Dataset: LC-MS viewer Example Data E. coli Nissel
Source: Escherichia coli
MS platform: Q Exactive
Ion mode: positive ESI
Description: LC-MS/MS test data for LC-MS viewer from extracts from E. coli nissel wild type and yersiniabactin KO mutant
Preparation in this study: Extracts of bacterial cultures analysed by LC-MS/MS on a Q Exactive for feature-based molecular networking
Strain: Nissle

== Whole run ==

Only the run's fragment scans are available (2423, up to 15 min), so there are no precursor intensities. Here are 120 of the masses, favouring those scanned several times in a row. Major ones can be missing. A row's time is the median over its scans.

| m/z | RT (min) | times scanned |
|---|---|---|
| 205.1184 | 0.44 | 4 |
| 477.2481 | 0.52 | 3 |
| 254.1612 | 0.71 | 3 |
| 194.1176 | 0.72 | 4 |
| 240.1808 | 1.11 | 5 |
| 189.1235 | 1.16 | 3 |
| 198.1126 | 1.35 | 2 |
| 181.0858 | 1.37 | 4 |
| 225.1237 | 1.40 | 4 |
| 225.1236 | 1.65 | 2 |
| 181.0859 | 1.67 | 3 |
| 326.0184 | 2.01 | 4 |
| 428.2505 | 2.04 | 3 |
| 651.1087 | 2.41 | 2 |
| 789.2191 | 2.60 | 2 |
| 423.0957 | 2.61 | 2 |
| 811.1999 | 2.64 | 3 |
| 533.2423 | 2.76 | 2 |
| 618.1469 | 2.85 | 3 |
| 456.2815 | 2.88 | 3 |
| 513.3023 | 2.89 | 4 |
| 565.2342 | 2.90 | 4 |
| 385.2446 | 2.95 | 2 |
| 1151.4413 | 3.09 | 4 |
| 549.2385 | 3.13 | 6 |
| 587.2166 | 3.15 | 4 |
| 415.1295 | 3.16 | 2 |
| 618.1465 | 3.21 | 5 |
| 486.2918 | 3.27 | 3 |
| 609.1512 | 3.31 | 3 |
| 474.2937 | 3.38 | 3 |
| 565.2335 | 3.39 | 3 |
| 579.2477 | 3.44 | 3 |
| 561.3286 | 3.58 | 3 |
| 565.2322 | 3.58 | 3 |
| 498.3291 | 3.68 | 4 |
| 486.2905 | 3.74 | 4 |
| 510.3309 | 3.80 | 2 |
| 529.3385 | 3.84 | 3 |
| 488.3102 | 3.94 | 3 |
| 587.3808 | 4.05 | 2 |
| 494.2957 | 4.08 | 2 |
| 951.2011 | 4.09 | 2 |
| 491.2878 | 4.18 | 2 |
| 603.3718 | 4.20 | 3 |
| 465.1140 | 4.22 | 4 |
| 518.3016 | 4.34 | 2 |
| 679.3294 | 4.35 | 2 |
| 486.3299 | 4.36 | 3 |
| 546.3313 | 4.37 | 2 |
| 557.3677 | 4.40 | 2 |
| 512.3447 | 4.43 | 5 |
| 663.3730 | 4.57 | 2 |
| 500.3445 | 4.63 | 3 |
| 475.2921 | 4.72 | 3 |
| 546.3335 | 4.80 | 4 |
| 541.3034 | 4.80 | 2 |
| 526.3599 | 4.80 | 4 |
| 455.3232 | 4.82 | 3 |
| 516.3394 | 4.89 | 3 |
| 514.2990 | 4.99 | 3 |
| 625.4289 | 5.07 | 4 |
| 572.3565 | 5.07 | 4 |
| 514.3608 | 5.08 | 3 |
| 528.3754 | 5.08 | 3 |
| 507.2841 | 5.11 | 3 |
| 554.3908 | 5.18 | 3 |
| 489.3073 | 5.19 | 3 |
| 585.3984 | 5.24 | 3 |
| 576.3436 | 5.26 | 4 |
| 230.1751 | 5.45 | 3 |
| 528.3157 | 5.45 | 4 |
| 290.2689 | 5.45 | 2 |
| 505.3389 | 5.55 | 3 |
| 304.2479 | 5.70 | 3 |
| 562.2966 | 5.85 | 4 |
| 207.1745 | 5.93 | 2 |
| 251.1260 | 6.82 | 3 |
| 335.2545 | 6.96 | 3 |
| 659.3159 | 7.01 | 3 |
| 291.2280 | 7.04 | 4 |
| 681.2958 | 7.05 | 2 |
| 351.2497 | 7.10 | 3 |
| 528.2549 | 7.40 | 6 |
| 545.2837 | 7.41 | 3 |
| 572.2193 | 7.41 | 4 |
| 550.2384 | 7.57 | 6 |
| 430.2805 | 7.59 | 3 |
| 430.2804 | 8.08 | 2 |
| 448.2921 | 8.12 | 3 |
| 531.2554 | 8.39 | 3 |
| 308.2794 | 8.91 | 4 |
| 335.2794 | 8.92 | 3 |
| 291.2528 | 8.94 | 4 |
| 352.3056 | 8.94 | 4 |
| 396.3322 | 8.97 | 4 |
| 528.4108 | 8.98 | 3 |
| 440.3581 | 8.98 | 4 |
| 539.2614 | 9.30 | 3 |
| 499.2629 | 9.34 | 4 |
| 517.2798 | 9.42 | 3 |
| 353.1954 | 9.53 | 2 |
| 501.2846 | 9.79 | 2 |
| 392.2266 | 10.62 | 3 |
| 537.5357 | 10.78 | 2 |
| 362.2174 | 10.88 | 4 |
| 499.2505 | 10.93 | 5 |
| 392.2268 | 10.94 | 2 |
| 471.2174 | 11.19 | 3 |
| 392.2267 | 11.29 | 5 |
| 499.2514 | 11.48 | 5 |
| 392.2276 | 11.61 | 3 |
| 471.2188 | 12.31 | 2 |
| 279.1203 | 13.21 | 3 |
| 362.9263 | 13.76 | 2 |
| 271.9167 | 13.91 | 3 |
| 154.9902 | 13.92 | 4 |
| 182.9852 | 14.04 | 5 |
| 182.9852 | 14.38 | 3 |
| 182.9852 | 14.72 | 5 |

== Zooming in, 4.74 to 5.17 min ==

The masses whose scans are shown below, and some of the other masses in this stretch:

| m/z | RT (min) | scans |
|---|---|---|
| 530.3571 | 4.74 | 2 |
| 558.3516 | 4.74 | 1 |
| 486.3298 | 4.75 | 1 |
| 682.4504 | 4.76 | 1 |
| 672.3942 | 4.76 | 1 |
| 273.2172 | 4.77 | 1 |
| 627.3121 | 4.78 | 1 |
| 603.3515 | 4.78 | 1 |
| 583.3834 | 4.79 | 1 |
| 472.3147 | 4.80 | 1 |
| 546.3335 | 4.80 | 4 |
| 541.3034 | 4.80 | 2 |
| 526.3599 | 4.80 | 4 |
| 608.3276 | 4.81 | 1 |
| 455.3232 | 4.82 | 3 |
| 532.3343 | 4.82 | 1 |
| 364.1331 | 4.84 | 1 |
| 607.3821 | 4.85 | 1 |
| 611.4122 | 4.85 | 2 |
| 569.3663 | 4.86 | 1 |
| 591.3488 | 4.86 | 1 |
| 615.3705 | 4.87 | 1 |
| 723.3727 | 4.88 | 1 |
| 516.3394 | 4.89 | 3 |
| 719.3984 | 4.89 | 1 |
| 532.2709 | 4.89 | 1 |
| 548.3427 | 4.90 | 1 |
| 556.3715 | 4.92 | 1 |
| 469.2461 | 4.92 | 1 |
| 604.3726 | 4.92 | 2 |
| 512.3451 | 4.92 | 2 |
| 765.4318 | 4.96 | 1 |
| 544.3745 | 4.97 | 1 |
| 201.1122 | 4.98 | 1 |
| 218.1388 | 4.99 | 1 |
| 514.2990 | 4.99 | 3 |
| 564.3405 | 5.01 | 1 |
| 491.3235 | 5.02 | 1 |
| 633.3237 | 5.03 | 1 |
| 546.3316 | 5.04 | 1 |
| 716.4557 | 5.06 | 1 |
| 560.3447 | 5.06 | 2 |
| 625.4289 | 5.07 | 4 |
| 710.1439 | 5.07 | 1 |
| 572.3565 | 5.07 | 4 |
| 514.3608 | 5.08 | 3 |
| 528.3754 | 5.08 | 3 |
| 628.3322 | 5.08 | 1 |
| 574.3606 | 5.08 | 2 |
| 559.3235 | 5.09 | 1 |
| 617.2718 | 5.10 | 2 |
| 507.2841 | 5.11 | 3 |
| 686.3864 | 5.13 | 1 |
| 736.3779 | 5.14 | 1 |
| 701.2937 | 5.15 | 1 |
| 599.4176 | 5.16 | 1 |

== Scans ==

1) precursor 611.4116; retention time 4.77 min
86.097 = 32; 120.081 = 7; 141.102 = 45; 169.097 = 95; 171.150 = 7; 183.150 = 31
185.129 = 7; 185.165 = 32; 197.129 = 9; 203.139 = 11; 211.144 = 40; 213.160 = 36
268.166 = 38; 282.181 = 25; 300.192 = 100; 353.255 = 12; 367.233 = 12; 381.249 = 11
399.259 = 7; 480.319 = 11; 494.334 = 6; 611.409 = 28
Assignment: Likely formula C30H54N6O7 ([M+H]+, ion C30H55N6O7+). A better scan would help confirm this.
Annotated peaks:
86.097 C5H12N+
120.081 C8H10N+
141.102 C7H13N2O+
169.097 C8H13N2O2+
171.150 C9H19N2O+
183.150 C10H19N2O+
185.129 C9H17N2O2+
185.165 C10H21N2O+
197.129 C10H17N2O2+
203.139 C9H19N2O3+
211.144 C11H19N2O2+
213.160 C11H21N2O2+
268.166 C13H22N3O3+
282.181 C14H24N3O3+
300.192 C14H26N3O4+
367.233 C18H31N4O4+
381.249 C19H33N4O4+
399.259 C19H35N4O5+
480.319 C24H42N5O5+ (C6H13NO2 lost)
494.334 C25H44N5O5+ (C5H11NO2 lost)
611.409 C30H55N6O7+ precursor

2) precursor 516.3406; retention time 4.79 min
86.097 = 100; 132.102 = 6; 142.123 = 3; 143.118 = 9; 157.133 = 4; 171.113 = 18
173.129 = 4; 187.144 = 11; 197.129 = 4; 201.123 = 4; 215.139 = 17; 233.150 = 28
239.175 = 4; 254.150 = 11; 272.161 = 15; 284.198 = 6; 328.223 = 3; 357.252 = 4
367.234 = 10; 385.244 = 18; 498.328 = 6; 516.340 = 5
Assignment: Likely formula C24H45N5O7 ([M+H]+, ion C24H46N5O7+). Class: Carboxylic acids and derivatives.
Annotated peaks:
86.097 C5H12N+
132.102 C6H14NO2+
143.118 C7H15N2O+
157.133 C8H17N2O+
171.113 C8H15N2O2+
173.129 C8H17N2O2+
187.144 C9H19N2O2+
215.139 C10H19N2O3+
233.150 C10H21N2O4+
239.175 C13H23N2O2+
254.150 C12H20N3O3+
272.161 C12H22N3O4+
367.234 C18H31N4O4+ (C6H15NO3 lost)
385.244 C18H33N4O5+ (C6H13NO2 lost)
498.328 C24H44N5O6+ (H2O lost)
516.340 C24H46N5O7+ precursor

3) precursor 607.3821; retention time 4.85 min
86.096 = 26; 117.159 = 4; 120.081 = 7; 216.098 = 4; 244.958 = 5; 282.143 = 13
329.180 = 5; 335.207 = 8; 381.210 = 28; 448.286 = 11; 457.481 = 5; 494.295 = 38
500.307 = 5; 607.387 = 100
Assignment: Fragments with one fitting formula: 120.081 C8H10N+, 86.096 C5H12N+. Commonly read as 120.081 (phenylalanine immonium), 86.096 (leucine or isoleucine immonium), though other structures fit. No confident formula. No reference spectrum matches.

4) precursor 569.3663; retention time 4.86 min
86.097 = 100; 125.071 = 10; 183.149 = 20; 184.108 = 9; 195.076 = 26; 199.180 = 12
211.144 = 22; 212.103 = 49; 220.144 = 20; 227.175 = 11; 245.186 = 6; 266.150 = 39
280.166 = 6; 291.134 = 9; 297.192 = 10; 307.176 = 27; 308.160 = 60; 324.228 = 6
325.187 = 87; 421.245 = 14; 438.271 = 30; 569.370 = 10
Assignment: Likely formula C27H48N6O7 ([M+H]+, ion C27H49N6O7+).
Annotated peaks:
86.097 C5H12N+
125.071 C6H9N2O+
183.149 C10H19N2O+
184.108 C8H14N3O2+
195.076 C9H11N2O3+
199.180 C11H23N2O+
211.144 C11H19N2O2+
212.103 C9H14N3O3+
220.144 C12H18N3O+
227.175 C12H23N2O2+
245.186 C12H25N2O3+
266.150 C13H20N3O3+
280.166 C14H22N3O3+
291.134 C15H19N2O4+
297.192 C14H25N4O3+
308.160 C15H22N3O4+
324.228 C17H30N3O3+
325.187 C15H25N4O4+
421.245 C21H33N4O5+ (C6H16N2O2 lost)
438.271 C21H36N5O5+ (C6H13NO2 lost)
569.370 C27H49N6O7+ precursor

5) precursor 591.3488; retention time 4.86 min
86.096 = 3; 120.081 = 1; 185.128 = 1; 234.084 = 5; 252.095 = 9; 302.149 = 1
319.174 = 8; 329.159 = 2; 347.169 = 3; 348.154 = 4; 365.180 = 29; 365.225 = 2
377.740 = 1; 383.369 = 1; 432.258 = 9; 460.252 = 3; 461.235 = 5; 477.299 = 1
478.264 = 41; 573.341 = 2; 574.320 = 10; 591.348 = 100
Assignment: Elutes with scan 4, and the two masses fit one molecule, C27H48N6O7, as [M+H]+ there and [M+Na]+ here. So this ion is probably C27H48N6NaO7+.
Annotated peaks:
86.096 C5H12N+
347.169 C15H24N4NaO4+
348.154 C15H23N3NaO5+
365.180 C15H26N4NaO5+
432.258 C20H35N5NaO4+ (C7H13NO3 lost)
460.252 C21H35N5NaO5+ (C6H13NO2 lost)
461.235 C21H34N4NaO6+ (C6H14N2O lost)
478.264 C21H37N5NaO6+ (C6H11NO lost)
574.320 C27H45N5NaO7+ (NH3 lost)
591.348 C27H48N6NaO7+ precursor

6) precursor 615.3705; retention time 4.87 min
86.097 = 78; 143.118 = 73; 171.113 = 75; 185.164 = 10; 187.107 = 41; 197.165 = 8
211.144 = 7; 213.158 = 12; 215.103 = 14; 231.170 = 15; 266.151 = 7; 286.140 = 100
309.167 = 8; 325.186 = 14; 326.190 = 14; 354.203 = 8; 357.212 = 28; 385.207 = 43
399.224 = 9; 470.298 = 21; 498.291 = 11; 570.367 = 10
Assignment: Likely formula C28H50N6O9 ([M+H]+, ion C28H51N6O9+). Class: Carboxylic acids and derivatives.
Annotated peaks:
86.097 C5H12N+
143.118 C7H15N2O+
171.113 C8H15N2O2+
185.164 C10H21N2O+
187.107 C8H15N2O3+
197.165 C11H21N2O+
211.144 C11H19N2O2+
231.170 C11H23N2O3+
266.151 C13H20N3O3+
286.140 C12H20N3O5+
326.190 C24H24N+
354.203 C17H28N3O5+
385.207 C17H29N4O6+
399.224 C18H31N4O6+
470.298 C22H40N5O6+ (C6H11NO3 lost)
498.291 C23H40N5O7+ (C5H11NO2 lost)

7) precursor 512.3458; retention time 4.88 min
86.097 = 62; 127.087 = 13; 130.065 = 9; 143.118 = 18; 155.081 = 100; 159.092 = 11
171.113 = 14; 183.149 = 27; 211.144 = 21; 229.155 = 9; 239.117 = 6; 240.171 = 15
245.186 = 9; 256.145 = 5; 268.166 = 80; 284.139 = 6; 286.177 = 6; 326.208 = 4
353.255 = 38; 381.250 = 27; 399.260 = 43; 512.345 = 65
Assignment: Likely formula C25H45N5O6 ([M+H]+, ion C25H46N5O6+).
Annotated peaks:
86.097 C5H12N+
127.087 C6H11N2O+
130.065 C9H8N+
143.118 C7H15N2O+
155.081 C7H11N2O2+
159.092 C10H11N2+
171.113 C8H15N2O2+
183.149 C10H19N2O+
211.144 C11H19N2O2+
229.155 C11H21N2O3+
239.117 C15H15N2O+
240.171 C12H22N3O2+
245.186 C12H25N2O3+
256.145 C15H18N3O+
268.166 C13H22N3O3+
286.177 C13H24N3O4+
326.208 C16H28N3O4+ (C9H18N2O2 lost)
353.255 C18H33N4O3+ (C7H13NO3 lost)
381.250 C19H33N4O4+ (C6H13NO2 lost)
399.260 C19H35N4O5+ (C6H11NO lost)
512.345 C25H46N5O6+ precursor

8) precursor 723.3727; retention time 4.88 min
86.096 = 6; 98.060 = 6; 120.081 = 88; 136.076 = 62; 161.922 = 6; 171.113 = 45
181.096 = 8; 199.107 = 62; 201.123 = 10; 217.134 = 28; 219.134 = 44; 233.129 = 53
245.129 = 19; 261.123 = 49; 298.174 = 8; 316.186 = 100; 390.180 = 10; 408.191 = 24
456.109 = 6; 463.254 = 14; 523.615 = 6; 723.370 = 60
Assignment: Fragments with one fitting formula: 171.113 C8H15N2O2+, 136.076 C8H10NO+, 120.081 C8H10N+, 98.060 C5H8NO+, 86.096 C5H12N+. Commonly read as 136.076 (tyrosine immonium), 120.081 (phenylalanine immonium), though other structures fit. No confident formula. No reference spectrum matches.

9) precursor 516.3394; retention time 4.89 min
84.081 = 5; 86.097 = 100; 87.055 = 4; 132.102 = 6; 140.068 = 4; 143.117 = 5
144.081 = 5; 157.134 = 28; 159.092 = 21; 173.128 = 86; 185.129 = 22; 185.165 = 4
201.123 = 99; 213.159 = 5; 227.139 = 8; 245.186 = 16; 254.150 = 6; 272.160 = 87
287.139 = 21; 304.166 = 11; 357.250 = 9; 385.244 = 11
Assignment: Likely formula C24H45N5O7 ([M+H]+, ion C24H46N5O7+). Class: Carboxylic acids and derivatives.
Annotated peaks:
84.081 C5H10N+
86.097 C5H12N+
132.102 C6H14NO2+
143.117 C7H15N2O+
144.081 C10H10N+
157.134 C8H17N2O+
159.092 C10H11N2+
173.128 C8H17N2O2+
185.129 C9H17N2O2+
201.123 C9H17N2O3+
213.159 C11H21N2O2+
227.139 C11H19N2O3+
245.186 C12H25N2O3+
254.150 C12H20N3O3+
272.160 C12H22N3O4+
357.250 C17H33N4O4+ (C7H13NO3 lost)
385.244 C18H33N4O5+ (C6H13NO2 lost)

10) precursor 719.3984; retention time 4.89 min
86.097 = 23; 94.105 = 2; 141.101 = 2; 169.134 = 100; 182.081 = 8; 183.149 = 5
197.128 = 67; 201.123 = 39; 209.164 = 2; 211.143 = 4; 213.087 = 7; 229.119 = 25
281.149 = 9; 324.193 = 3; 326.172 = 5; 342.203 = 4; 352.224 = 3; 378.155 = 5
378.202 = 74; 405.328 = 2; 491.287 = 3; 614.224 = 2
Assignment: Likely formula C35H54N6O10 ([M+H]+, ion C35H55N6O10+). Class: Polypeptides.
Annotated peaks:
86.097 C5H12N+
169.134 C9H17N2O+
182.081 C9H12NO3+
183.149 C10H19N2O+
197.128 C10H17N2O2+
201.123 C9H17N2O3+
213.087 C9H13N2O4+
229.119 C10H17N2O4+
281.149 C14H21N2O4+
326.172 C15H24N3O5+
378.202 C19H28N3O5+

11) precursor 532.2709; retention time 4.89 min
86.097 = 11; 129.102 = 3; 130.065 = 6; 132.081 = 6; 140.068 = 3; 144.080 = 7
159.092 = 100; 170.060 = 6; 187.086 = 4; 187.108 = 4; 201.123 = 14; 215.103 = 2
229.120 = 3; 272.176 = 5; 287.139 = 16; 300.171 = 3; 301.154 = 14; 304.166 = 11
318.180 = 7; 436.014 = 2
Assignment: Fragments with one fitting formula: 159.092 C10H11N2+, 144.080 C10H10N+, 132.081 C9H10N+, 130.065 C9H8N+, 86.097 C5H12N+. Commonly read as 159.092 (tryptophan immonium), though other structures fit. No confident formula. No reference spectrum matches.

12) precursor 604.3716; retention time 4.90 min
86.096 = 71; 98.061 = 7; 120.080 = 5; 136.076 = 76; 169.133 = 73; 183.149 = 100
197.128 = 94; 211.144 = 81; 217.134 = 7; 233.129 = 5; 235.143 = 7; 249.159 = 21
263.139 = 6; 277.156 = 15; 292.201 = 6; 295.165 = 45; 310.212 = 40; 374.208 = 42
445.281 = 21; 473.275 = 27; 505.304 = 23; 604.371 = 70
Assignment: Fragments with one fitting formula: 169.133 C9H17N2O+, 136.076 C8H10NO+, 120.080 C8H10N+, 98.061 C5H8NO+, 86.096 C5H12N+. Commonly read as 136.076 (tyrosine immonium), 86.096 (leucine or isoleucine immonium), though other structures fit. No confident formula. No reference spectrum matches.

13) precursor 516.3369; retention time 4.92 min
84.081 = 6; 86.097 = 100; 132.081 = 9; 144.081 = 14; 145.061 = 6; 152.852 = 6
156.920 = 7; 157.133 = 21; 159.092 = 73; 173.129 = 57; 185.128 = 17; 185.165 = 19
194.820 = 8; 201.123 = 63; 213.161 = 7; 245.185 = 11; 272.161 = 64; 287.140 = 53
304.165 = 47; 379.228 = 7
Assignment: Likely formula C24H45N5O7 ([M+H]+, ion C24H46N5O7+). Class: Carboxylic acids and derivatives.
Annotated peaks:
84.081 C5H10N+
86.097 C5H12N+
132.081 C9H10N+
144.081 C10H10N+
145.061 C5H9N2O3+
157.133 C8H17N2O+
159.092 C10H11N2+
173.129 C8H17N2O2+
185.128 C9H17N2O2+
185.165 C10H21N2O+
201.123 C9H17N2O3+
272.161 C12H22N3O4+

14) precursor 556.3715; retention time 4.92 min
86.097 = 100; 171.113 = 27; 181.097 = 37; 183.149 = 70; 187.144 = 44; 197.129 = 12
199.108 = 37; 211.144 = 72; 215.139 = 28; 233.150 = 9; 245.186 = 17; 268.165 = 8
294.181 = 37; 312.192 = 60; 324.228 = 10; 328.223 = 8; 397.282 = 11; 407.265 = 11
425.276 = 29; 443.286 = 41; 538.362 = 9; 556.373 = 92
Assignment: Likely formula C27H49N5O7 ([M+H]+, ion C27H50N5O7+). Class: Polypeptides.
Annotated peaks:
86.097 C5H12N+
171.113 C8H15N2O2+
181.097 C9H13N2O2+
183.149 C10H19N2O+
187.144 C9H19N2O2+
197.129 C10H17N2O2+
199.108 C9H15N2O3+
211.144 C11H19N2O2+
215.139 C10H19N2O3+
233.150 C10H21N2O4+
245.186 C12H25N2O3+
268.165 C13H22N3O3+
294.181 C15H24N3O3+
312.192 C15H26N3O4+
324.228 C17H30N3O3+
328.223 C16H30N3O4+
397.282 C20H37N4O4+ (C7H13NO3 lost)
407.265 C21H35N4O4+ (C6H15NO3 lost)
425.276 C21H37N4O5+ (C6H13NO2 lost)
443.286 C21H39N4O6+ (C6H11NO lost)
538.362 C27H48N5O6+ (H2O lost)
556.373 C27H50N5O7+ precursor

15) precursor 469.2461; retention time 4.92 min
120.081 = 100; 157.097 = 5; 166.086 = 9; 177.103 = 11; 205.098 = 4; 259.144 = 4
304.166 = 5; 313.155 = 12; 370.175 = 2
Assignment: Likely formula C25H32N4O5 ([M+H]+, ion C25H33N4O5+). Class: Polypeptides.
Candidates for C25H32N4O5 [M+H]+, with the chance of each:
CC(C)C(N)C(=O)NCC(=O)NC(Cc1ccccc1)C(=O)NC(Cc1ccccc1)C(=O)O (45%)
CCCC(N)C(=O)NCC(=O)NC(Cc1ccccc1)C(=O)NC(Cc1ccccc1)C(=O)O (9%)
something else (46%)
Annotated peaks:
120.081 C8H10N+
157.097 C7H13N2O2+
166.086 C9H12NO2+
177.103 C10H13N2O+
304.166 C16H22N3O3+ (C9H11NO2 lost)
313.155 C18H21N2O3+ (C7H12N2O2 lost)

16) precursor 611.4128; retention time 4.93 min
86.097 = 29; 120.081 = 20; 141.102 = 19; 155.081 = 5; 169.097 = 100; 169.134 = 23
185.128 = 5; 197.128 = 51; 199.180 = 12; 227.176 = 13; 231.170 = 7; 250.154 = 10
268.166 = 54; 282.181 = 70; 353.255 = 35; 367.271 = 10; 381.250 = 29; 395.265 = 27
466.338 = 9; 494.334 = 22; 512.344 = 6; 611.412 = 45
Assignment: Likely formula C30H54N6O7 ([M+H]+, ion C30H55N6O7+).
Annotated peaks:
86.097 C5H12N+
120.081 C8H10N+
141.102 C7H13N2O+
155.081 C7H11N2O2+
169.097 C8H13N2O2+
169.134 C9H17N2O+
185.128 C9H17N2O2+
197.128 C10H17N2O2+
199.180 C11H23N2O+
227.176 C12H23N2O2+
231.170 C11H23N2O3+
268.166 C13H22N3O3+
282.181 C14H24N3O3+
353.255 C18H33N4O3+
367.271 C19H35N4O3+
381.250 C19H33N4O4+
395.265 C20H35N4O4+
466.338 C24H44N5O4+ (C6H11NO3 lost)
494.334 C25H44N5O5+ (C5H11NO2 lost)
512.344 C25H46N5O6+ (C5H9NO lost)
611.412 C30H55N6O7+ precursor

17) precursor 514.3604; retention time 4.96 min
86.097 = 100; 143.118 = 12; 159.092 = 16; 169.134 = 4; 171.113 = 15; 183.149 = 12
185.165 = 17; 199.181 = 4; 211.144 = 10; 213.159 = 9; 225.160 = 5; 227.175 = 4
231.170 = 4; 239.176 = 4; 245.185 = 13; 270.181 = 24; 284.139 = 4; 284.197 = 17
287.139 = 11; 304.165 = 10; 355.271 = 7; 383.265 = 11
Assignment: Likely formula C25H47N5O6 ([M+H]+, ion C25H48N5O6+).
Annotated peaks:
86.097 C5H12N+
143.118 C7H15N2O+
159.092 C10H11N2+
169.134 C9H17N2O+
171.113 C8H15N2O2+
183.149 C10H19N2O+
185.165 C10H21N2O+
199.181 C11H23N2O+
211.144 C11H19N2O2+
213.159 C11H21N2O2+
225.160 C12H21N2O2+
227.175 C12H23N2O2+
245.185 C12H25N2O3+
270.181 C13H24N3O3+
284.197 C14H26N3O3+
355.271 C18H35N4O3+ (C7H13NO3 lost)
383.265 C19H35N4O4+ (C6H13NO2 lost)

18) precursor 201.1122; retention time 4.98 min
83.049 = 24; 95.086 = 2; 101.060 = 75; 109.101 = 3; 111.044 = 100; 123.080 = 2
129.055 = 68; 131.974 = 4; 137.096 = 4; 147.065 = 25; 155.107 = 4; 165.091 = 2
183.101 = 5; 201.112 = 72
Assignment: The ion is C10H17O4+.
Annotated peaks:
83.049 C5H7O+ (C5H10O3 lost)
101.060 C5H9O2+ (C5H8O2 lost)
111.044 C6H7O2+ (C4H10O2 lost)
129.055 C6H9O3+ (C4H8O lost)
137.096 C9H13O+ (CH2O2 + H2O lost)
147.065 C6H11O4+ (C4H6 lost)
155.107 C9H15O2+ (CH2O2 lost)
183.101 C10H15O3+ (H2O lost)
201.112 C10H17O4+ precursor

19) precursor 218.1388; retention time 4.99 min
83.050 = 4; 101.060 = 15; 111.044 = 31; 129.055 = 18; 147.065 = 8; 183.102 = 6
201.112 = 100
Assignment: The ion is C10H20NO4+.
Annotated peaks:
83.050 C5H7O+ (C5H13NO3 lost)
101.060 C5H9O2+ (C5H11NO2 lost)
111.044 C6H7O2+
129.055 C6H9O3+ (C4H11NO lost)
147.065 C6H11O4+ (C4H9N lost)
183.102 C10H15O3+ (H2O + NH3 lost)
201.112 C10H17O4+ (NH3 lost)

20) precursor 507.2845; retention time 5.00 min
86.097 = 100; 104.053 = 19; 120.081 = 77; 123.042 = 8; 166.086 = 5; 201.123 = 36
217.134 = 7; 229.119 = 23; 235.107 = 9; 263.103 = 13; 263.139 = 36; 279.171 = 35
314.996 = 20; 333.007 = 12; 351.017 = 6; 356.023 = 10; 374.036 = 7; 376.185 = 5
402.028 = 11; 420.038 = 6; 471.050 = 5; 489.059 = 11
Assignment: Likely formula C25H38N4O7 ([M+H]+, ion C25H39N4O7+). Class: Polypeptides.
Annotated peaks:
86.097 C5H12N+
120.081 C8H10N+
166.086 C9H12NO2+
201.123 C9H17N2O3+
217.134 C13H17N2O+
229.119 C10H17N2O4+
235.107 C12H15N2O3+
263.103 C13H15N2O4+
263.139 C14H19N2O3+
279.171 C15H23N2O3+

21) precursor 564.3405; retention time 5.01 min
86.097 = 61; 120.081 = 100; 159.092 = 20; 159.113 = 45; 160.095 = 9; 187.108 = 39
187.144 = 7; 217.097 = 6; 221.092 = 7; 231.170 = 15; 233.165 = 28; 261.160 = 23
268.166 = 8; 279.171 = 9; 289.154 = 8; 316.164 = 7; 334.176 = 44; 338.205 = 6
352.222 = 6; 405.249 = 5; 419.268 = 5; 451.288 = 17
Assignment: Likely formula C28H45N5O7 ([M+H]+, ion C28H46N5O7+). Class: Polypeptides.
Annotated peaks:
86.097 C5H12N+
120.081 C8H10N+
159.092 C10H11N2+
159.113 C7H15N2O2+
187.108 C8H15N2O3+
187.144 C9H19N2O2+
217.097 C12H13N2O2+
221.092 C11H13N2O3+
231.170 C11H23N2O3+
233.165 C14H21N2O+
261.160 C15H21N2O2+
268.166 C13H22N3O3+
279.171 C15H23N2O3+
334.176 C17H24N3O4+
405.249 C21H33N4O4+ (C7H13NO3 lost)

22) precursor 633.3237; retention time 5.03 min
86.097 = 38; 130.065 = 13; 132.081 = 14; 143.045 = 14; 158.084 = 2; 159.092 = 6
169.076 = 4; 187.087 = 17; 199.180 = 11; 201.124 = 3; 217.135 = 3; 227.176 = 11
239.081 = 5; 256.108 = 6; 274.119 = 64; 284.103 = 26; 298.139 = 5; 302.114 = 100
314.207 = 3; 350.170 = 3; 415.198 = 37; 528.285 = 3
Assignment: Likely formula C30H44N6O9 ([M+H]+, ion C30H45N6O9+). Class: Polypeptides.
Annotated peaks:
86.097 C5H12N+
130.065 C9H8N+
132.081 C9H10N+
143.045 C5H7N2O3+
159.092 C10H11N2+
169.076 C11H9N2+
187.087 C11H11N2O+
199.180 C11H23N2O+
227.176 C12H23N2O2+
239.081 C14H11N2O2+
256.108 C14H14N3O2+
274.119 C14H16N3O3+
284.103 C15H14N3O3+
298.139 C13H20N3O5+
302.114 C15H16N3O4+

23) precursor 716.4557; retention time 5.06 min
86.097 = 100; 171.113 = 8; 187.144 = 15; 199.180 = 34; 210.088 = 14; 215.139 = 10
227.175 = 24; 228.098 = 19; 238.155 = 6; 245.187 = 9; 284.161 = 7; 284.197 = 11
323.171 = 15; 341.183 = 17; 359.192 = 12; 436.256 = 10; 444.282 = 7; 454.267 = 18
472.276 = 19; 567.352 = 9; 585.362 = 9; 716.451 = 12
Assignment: Likely formula C33H61N7O10 ([M+H]+, ion C33H62N7O10+). Class: Carboxylic acids and derivatives.
Annotated peaks:
86.097 C5H12N+
171.113 C8H15N2O2+
187.144 C9H19N2O2+
199.180 C11H23N2O+
210.088 C9H12N3O3+
215.139 C10H19N2O3+
227.175 C12H23N2O2+
228.098 C9H14N3O4+
238.155 C12H20N3O2+
245.187 C12H25N2O3+
284.161 C13H22N3O4+
284.197 C14H26N3O3+
341.183 C15H25N4O5+
436.256 C21H34N5O5+
472.276 C21H38N5O7+
716.451 C33H62N7O10+ precursor

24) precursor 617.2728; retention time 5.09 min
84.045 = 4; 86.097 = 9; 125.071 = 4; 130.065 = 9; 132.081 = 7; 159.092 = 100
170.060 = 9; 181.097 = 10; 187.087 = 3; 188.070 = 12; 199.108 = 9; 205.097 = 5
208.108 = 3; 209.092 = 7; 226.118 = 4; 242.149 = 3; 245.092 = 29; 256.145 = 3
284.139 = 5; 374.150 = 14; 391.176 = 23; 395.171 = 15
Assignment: Likely formula C32H36N6O7 ([M+H]+, ion C32H37N6O7+). Class: Polypeptides.
Candidates for C32H36N6O7 [M+H]+, with the chance of each:
NC(CCC(=O)O)C(=O)N1CCCC1C(=O)NC(Cc1c[nH]c2ccccc12)C(=O)NC(Cc1c[nH]c2ccccc12)C(=O)O (in silico) (17%)
something else (83%)
Annotated peaks:
86.097 C5H12N+
125.071 C6H9N2O+
130.065 C9H8N+
132.081 C9H10N+
159.092 C10H11N2+
170.060 C11H8NO+
181.097 C9H13N2O2+
188.070 C11H10NO2+
199.108 C9H15N2O3+
205.097 C11H13N2O2+
209.092 C10H13N2O3+
226.118 C10H16N3O3+
245.092 C13H13N2O3+
284.139 C16H18N3O2+
374.150 C22H20N3O3+
395.171 C21H23N4O4+

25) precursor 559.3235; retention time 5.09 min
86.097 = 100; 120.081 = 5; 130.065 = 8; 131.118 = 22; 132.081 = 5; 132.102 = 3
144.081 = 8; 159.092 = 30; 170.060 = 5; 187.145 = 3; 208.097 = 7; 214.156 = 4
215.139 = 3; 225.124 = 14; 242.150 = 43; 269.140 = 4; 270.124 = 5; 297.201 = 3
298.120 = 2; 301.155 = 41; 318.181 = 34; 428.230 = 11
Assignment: Likely formula C28H42N6O6 ([M+H]+, ion C28H43N6O6+). Class: Polypeptides.
Annotated peaks:
86.097 C5H12N+
120.081 C8H10N+
130.065 C9H8N+
131.118 C6H15N2O+
132.081 C9H10N+
144.081 C10H10N+
159.092 C10H11N2+
170.060 C11H8NO+
208.097 C11H14NO3+
225.124 C11H17N2O3+
242.150 C11H20N3O3+
270.124 C15H16N3O2+
301.155 C17H21N2O3+
318.181 C17H24N3O3+
428.230 C22H30N5O4+ (C6H13NO2 lost)

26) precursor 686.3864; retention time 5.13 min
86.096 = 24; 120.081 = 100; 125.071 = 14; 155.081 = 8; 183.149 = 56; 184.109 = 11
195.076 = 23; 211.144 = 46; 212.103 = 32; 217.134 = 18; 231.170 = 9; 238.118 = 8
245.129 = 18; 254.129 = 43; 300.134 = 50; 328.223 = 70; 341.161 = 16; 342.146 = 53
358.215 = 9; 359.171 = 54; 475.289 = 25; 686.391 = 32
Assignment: Likely formula C34H51N7O8 ([M+H]+, ion C34H52N7O8+).
Annotated peaks:
86.096 C5H12N+
120.081 C8H10N+
125.071 C6H9N2O+
155.081 C7H11N2O2+
183.149 C10H19N2O+
184.109 C8H14N3O2+
195.076 C9H11N2O3+
211.144 C11H19N2O2+
212.103 C9H14N3O3+
217.134 C13H17N2O+
231.170 C11H23N2O3+
245.129 C14H17N2O2+
254.129 C15H16N3O+
300.134 C16H18N3O3+
328.223 C16H30N3O4+
686.391 C34H52N7O8+ precursor

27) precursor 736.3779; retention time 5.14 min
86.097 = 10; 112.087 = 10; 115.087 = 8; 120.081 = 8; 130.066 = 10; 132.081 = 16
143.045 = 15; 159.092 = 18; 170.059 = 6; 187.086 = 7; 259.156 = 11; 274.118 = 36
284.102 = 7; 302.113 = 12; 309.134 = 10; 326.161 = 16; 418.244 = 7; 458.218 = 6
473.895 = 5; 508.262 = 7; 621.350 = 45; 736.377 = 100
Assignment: Likely formula C36H49N9O8 ([M+H]+, ion C36H50N9O8+). Class: Polypeptides.
Annotated peaks:
86.097 C5H12N+
112.087 C5H10N3+
115.087 C5H11N2O+
120.081 C8H10N+
130.066 C9H8N+
132.081 C9H10N+
143.045 C5H7N2O3+
159.092 C10H11N2+
170.059 C11H8NO+
187.086 C11H11N2O+
259.156 C14H19N4O+
274.118 C14H16N3O3+
302.113 C15H16N3O4+
508.262 C21H34N9O6+
621.350 C32H45N8O5+ (C4H5NO3 lost)
736.377 C36H50N9O8+ precursor

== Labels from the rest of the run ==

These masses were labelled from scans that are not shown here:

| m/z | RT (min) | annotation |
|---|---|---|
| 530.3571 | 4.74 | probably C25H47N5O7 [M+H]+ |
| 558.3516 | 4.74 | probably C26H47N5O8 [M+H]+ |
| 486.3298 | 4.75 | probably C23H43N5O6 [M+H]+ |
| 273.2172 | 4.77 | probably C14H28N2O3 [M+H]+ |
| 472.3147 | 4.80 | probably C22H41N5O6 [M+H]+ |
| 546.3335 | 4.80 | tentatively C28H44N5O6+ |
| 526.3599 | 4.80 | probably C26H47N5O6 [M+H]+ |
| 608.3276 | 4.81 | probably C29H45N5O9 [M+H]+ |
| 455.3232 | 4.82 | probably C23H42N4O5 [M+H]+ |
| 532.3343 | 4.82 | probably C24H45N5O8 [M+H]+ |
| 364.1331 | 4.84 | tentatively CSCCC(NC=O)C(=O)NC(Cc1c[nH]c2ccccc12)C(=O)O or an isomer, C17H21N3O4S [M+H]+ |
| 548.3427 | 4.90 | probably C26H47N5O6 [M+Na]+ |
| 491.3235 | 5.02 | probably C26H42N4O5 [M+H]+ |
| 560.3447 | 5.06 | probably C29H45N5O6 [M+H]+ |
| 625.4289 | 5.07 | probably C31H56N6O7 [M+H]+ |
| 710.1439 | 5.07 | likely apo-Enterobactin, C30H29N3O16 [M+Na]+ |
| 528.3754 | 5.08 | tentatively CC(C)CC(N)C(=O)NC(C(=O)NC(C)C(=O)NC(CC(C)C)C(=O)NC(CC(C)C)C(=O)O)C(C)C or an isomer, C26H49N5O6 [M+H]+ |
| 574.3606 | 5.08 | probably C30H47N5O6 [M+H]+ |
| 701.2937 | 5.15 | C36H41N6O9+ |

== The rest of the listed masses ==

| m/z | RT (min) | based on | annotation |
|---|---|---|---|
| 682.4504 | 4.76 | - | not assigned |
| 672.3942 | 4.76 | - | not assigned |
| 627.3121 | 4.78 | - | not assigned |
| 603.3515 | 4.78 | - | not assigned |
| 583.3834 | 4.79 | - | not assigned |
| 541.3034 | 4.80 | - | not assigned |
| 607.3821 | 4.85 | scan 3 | not assigned |
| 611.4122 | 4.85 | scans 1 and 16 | probably C30H54N6O7 [M+H]+ |
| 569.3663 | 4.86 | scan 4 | probably C27H48N6O7 [M+H]+ |
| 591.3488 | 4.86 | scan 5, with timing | probably [M+Na]+ of the molecule that gives 569.3663 (C27H48N6O7) |
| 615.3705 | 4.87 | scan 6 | probably C28H50N6O9 [M+H]+ |
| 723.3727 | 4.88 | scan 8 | not assigned |
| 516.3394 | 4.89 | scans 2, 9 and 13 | probably C24H45N5O7 [M+H]+ |
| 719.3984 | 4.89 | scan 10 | probably C35H54N6O10 [M+H]+ |
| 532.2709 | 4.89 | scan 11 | not assigned |
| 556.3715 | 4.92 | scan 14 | probably C27H49N5O7 [M+H]+ |
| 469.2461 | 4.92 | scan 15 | probably C25H32N4O5 [M+H]+ |
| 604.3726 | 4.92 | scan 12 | not assigned |
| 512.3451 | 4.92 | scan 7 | probably C25H45N5O6 [M+H]+ |
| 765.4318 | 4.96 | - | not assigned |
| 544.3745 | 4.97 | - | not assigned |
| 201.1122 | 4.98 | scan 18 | C10H17O4+ |
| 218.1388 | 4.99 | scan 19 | C10H20NO4+ |
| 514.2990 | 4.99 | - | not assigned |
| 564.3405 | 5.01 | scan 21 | probably C28H45N5O7 [M+H]+ |
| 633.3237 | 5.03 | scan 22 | probably C30H44N6O9 [M+H]+ |
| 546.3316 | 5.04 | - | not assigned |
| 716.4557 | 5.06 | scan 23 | probably C33H61N7O10 [M+H]+ |
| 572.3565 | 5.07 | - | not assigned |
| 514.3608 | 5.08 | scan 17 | probably C25H47N5O6 [M+H]+ |
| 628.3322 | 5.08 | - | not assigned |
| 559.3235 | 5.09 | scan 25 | probably C28H42N6O6 [M+H]+ |
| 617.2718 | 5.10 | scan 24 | probably C32H36N6O7 [M+H]+ |
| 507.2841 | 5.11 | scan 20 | probably C25H38N4O7 [M+H]+ |
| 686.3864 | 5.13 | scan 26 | probably C34H51N7O8 [M+H]+ |
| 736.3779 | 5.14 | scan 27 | probably C36H49N9O8 [M+H]+ |
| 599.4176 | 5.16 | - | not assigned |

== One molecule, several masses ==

- At 4.86 min, 2 masses probably come from one molecule, C27H48N6O7: 569.3663 [M+H]+ and 591.3488 [M+Na]+.